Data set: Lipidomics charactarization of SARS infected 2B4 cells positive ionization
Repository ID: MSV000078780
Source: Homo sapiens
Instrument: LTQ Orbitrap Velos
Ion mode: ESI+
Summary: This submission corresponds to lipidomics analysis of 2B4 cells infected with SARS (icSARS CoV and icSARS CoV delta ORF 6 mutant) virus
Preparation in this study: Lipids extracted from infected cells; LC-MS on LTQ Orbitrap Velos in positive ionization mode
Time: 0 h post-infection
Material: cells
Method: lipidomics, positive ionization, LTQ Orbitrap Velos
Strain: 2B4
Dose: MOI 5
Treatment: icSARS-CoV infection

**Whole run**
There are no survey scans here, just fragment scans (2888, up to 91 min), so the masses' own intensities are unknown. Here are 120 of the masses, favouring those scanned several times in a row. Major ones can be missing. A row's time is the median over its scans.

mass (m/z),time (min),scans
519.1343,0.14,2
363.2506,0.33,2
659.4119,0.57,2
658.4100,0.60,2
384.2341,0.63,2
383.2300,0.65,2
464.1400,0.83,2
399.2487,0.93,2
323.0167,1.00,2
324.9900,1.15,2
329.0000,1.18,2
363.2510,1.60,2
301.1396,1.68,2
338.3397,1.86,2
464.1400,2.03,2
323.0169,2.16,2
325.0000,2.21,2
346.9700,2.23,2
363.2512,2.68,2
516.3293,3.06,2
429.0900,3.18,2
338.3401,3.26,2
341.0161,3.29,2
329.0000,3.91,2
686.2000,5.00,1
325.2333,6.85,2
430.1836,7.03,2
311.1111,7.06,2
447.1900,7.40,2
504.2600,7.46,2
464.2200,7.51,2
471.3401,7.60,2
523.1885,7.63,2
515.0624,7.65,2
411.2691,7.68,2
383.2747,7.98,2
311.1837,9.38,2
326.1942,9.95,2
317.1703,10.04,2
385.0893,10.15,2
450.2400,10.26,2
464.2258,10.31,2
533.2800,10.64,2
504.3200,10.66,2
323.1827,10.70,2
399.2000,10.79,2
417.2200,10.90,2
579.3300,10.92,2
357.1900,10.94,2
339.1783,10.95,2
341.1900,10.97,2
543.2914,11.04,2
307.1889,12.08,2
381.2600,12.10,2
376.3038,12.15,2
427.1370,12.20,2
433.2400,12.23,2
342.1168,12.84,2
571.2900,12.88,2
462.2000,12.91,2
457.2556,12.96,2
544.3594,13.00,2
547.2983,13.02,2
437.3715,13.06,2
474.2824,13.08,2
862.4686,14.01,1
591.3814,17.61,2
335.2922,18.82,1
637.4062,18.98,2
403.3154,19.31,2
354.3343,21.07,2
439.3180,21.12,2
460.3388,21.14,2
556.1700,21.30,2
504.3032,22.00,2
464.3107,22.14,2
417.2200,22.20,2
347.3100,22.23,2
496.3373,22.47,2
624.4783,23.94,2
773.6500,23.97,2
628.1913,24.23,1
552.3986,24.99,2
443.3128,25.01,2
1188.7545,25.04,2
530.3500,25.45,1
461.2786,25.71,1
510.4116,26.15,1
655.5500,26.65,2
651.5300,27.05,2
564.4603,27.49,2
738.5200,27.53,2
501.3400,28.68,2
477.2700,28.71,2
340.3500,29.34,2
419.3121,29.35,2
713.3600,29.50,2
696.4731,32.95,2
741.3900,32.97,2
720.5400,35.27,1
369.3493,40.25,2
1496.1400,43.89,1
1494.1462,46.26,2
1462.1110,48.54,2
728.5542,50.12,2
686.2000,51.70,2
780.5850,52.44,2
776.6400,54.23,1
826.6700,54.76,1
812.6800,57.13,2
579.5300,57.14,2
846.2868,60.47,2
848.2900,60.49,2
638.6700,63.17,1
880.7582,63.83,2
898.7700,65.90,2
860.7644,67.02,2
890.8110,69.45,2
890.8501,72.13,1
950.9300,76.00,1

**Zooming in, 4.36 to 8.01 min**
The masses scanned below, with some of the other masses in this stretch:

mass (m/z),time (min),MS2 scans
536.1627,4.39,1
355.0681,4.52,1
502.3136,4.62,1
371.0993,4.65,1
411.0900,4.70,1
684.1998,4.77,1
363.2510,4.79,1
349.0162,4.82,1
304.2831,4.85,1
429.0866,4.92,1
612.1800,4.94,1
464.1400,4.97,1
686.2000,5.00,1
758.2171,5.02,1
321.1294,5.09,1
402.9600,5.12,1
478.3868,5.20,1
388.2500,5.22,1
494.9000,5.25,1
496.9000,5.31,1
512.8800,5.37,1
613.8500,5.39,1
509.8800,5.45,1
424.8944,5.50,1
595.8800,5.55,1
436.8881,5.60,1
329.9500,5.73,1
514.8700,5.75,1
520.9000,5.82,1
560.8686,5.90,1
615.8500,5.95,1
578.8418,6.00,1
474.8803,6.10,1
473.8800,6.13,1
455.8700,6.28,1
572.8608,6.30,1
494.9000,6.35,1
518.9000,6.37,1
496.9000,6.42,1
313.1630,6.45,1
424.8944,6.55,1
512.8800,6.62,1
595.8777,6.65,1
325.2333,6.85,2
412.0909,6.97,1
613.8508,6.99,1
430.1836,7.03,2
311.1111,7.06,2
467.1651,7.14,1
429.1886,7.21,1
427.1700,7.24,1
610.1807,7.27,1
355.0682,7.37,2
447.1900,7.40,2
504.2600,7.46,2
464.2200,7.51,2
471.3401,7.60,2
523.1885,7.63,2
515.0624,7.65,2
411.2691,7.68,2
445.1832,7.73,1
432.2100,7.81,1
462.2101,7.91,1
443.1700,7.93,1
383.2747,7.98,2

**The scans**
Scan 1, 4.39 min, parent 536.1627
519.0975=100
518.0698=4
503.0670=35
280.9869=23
Likely siloxane background ion. This scan alone may not settle the call.

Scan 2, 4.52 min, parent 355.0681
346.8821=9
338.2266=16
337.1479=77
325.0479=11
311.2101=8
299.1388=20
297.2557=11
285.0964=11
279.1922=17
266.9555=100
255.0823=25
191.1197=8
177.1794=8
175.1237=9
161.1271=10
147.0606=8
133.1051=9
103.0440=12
Likely siloxane background ion. This scan alone may not settle the call.

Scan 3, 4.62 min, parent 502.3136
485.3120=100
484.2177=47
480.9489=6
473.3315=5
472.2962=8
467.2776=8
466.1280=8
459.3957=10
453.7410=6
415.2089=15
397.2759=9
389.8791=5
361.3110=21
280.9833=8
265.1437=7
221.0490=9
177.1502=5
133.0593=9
Best ion formula, uncertain: C29H44NO6+. This scan alone may not settle the call.
Peaks: 415.2089: C24H31O6+ (loss of C5H13N) | 467.2776: C29H39O5+ (loss of H2O + NH3) | 485.3120: C29H43NO5+•

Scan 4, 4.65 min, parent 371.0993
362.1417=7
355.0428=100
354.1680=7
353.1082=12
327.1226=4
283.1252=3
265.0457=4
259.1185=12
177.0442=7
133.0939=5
Likely siloxane background ion. This scan alone may not settle the call.

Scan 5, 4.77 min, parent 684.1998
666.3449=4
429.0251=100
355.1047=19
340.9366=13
Likely siloxane background ion. This scan alone may not settle the call.

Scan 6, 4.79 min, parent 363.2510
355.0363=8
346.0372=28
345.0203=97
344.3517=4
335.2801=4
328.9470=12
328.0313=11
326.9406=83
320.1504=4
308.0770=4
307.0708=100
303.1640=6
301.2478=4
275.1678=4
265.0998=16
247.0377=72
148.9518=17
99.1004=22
Best ion formula, uncertain: C22H35O4+. This scan alone may not settle the call. Some main peaks are unassigned, so the spectrum may be mixed.

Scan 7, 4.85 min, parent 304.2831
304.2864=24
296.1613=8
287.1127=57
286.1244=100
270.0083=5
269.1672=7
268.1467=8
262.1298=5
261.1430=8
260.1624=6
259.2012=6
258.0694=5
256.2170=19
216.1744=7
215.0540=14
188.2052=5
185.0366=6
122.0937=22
Ion formula C17H38NO3+; adduct and structure open. This scan alone may not settle the call. Some main peaks are unassigned, so the spectrum may be mixed.

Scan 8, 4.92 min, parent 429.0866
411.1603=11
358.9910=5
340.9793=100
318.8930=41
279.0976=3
Likely inorganic or metal-containing ion.

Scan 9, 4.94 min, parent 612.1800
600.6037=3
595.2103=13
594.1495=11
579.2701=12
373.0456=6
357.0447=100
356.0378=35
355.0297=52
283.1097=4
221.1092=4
Likely siloxane background ion. This scan alone may not settle the call.

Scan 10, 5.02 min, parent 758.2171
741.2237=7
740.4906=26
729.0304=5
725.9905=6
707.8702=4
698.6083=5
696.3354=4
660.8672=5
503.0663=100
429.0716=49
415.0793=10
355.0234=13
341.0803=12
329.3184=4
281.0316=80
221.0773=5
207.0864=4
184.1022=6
Likely siloxane background ion. This scan alone may not settle the call.

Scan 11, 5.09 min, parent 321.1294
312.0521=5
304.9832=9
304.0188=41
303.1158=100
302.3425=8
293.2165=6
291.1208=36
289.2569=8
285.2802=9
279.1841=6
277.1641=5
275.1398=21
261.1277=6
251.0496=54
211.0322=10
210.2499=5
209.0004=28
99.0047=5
Best ion formula, uncertain: C15H22NaO6+. This scan alone may not settle the call.

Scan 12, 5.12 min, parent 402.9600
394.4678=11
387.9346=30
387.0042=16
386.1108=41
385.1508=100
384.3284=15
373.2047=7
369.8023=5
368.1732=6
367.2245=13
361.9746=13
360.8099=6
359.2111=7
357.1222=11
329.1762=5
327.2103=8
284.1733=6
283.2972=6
Likely inorganic or metal-containing ion. This scan alone may not settle the call.

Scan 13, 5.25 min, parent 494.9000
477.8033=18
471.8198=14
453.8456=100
Likely inorganic or metal-containing ion. This scan alone may not settle the call.

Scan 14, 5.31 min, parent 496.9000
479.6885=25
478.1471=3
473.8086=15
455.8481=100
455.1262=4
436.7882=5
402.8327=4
Likely inorganic or metal-containing ion. This scan alone may not settle the call.

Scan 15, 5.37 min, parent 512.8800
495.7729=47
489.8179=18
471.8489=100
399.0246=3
Likely inorganic or metal-containing ion.

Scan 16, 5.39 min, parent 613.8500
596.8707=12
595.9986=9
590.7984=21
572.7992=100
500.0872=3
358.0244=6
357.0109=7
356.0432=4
Likely inorganic or metal-containing ion. This scan alone may not settle the call.

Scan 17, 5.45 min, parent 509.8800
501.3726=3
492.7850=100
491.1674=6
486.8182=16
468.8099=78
Likely inorganic or metal-containing ion. This scan alone may not settle the call.

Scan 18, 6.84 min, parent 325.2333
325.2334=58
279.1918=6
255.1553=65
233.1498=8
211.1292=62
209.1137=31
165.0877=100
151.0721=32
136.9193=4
Ranked ion formulas (unconfirmed): C17H34NaO4+, score 0.17. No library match.

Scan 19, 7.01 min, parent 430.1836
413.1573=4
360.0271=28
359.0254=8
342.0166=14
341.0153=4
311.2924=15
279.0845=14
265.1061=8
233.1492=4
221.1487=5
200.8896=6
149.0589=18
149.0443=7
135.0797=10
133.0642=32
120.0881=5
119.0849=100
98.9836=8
Low-mass fragments fit 135.0797 C9H11O+, 119.0849 C9H11+. No confident formula. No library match.

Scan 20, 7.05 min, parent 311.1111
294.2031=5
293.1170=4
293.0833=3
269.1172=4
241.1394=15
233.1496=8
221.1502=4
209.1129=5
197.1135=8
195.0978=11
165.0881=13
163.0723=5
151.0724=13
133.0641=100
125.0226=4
Likely formula C16H14N4O3 ([M+H]+, ion C16H15N4O3+). This scan alone may not settle the call.
Peaks: 133.0641: C9H9O+ (loss of C7H6N4O2) | 151.0724: C7H9N3O+• | 165.0881: C8H11N3O+•

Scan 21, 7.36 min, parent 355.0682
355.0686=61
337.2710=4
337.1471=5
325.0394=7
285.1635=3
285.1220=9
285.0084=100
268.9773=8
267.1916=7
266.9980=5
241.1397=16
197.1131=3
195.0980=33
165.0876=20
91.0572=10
Likely siloxane background ion.

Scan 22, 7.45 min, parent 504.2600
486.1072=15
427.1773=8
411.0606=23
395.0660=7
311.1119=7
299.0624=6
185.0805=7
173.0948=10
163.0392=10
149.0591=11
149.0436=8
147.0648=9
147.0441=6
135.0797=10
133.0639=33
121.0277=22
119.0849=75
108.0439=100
Low-mass fragments fit 149.0436 C5H9O5+, 135.0797 C9H11O+, 119.0849 C9H11+, 108.0439 C6H6NO+. No confident formula. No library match.

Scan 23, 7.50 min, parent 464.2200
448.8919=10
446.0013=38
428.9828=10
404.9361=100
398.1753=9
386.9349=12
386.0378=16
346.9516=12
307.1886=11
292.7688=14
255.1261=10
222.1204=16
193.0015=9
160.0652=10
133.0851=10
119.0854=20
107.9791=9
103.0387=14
Low-mass fragments fit 133.0851 C6H13O3+, 119.0854 C9H11+, 103.0387 C4H7O3+. No confident formula. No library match.

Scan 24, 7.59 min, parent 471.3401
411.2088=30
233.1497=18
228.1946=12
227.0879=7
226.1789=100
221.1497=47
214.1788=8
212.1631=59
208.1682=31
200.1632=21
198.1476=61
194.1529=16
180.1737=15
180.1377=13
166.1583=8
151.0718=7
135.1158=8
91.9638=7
Best ion formula, uncertain: C25H47N2O6+.
Peaks: 135.1158: C10H15+ | 166.1583: C11H20N+ | 180.1377: C11H18NO+ | 180.1737: C12H22N+ | 194.1529: C12H20NO+ | 198.1476: C11H20NO2+ | 200.1632: C11H22NO2+ | 208.1682: C13H22NO+ | 212.1631: C12H22NO2+ | 214.1788: C12H24NO2+ | 226.1789: C13H24NO2+ | 228.1946: C13H26NO2+

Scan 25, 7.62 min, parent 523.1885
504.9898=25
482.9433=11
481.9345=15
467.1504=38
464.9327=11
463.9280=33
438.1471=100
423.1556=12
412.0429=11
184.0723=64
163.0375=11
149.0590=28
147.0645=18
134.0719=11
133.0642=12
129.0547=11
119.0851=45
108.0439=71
Low-mass fragments fit 147.0645 C6H11O4+, 119.0851 C9H11+, 108.0439 C6H6NO+. No confident formula. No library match.

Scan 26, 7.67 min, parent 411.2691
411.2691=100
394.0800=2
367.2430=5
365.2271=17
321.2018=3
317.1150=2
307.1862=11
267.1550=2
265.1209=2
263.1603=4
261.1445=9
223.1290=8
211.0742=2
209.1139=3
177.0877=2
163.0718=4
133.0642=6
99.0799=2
Mass differences fit C2H6O to 365.2271. Low-mass fragments fit 99.0799 C6H11O+. No confident formula. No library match.

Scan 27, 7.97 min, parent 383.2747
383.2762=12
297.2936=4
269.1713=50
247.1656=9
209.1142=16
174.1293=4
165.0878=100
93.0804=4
Ranked ion formulas (unconfirmed): C20H40NaO5+, score 0.09. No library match.

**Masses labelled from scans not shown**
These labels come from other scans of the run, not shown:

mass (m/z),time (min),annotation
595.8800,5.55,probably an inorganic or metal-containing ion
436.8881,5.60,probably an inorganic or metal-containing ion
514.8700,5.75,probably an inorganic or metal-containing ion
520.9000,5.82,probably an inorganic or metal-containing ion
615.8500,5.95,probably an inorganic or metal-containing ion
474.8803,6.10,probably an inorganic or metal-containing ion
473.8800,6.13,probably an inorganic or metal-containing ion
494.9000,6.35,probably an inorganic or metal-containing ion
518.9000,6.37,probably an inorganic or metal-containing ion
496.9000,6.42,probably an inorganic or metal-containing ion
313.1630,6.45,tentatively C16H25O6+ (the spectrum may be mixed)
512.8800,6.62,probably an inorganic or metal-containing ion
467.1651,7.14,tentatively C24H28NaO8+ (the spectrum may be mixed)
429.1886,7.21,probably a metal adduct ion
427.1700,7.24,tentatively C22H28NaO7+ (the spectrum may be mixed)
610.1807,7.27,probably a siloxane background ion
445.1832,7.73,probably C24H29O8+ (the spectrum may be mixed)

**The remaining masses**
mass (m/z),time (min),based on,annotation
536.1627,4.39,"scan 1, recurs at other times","probably a siloxane background ion (perhaps background, or a peak's tail)"
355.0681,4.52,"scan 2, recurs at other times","probably a siloxane background ion (perhaps background, or a peak's tail)"
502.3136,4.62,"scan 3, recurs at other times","tentatively C29H44NO6+ (perhaps background, or a peak's tail)"
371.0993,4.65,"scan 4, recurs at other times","probably a siloxane background ion (perhaps background, or a peak's tail)"
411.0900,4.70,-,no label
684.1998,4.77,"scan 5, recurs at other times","probably a siloxane background ion (perhaps background, or a peak's tail)"
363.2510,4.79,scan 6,tentatively C22H35O4+ (the spectrum may be mixed)
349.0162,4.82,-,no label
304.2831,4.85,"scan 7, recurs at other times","probably C17H38NO3+ (the spectrum may be mixed) (perhaps background, or a peak's tail)"
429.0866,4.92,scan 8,probably an inorganic or metal-containing ion
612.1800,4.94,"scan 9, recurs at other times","probably a siloxane background ion (perhaps background, or a peak's tail)"
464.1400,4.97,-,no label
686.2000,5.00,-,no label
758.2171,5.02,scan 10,probably a siloxane background ion
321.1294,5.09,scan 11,tentatively C15H22NaO6+
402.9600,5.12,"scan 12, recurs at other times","probably an inorganic or metal-containing ion (perhaps background, or a peak's tail)"
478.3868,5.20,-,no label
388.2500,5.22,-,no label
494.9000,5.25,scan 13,probably an inorganic or metal-containing ion
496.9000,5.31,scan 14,probably an inorganic or metal-containing ion
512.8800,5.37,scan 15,probably an inorganic or metal-containing ion
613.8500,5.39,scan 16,probably an inorganic or metal-containing ion
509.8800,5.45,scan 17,probably an inorganic or metal-containing ion
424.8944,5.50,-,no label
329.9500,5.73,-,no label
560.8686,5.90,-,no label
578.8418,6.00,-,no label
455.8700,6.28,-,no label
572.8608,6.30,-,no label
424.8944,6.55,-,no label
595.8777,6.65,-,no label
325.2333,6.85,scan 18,no label
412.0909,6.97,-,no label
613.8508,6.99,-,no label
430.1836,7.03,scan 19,no label
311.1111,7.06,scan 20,probably C16H14N4O3 [M+H]+
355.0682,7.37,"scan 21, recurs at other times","probably a siloxane background ion (perhaps background, or a peak's tail)"
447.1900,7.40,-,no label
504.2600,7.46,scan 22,no label
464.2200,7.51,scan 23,no label
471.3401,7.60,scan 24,tentatively C25H47N2O6+
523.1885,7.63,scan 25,no label
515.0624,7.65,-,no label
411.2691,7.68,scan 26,no label
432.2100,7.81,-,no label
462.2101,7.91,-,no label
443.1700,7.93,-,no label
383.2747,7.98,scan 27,no label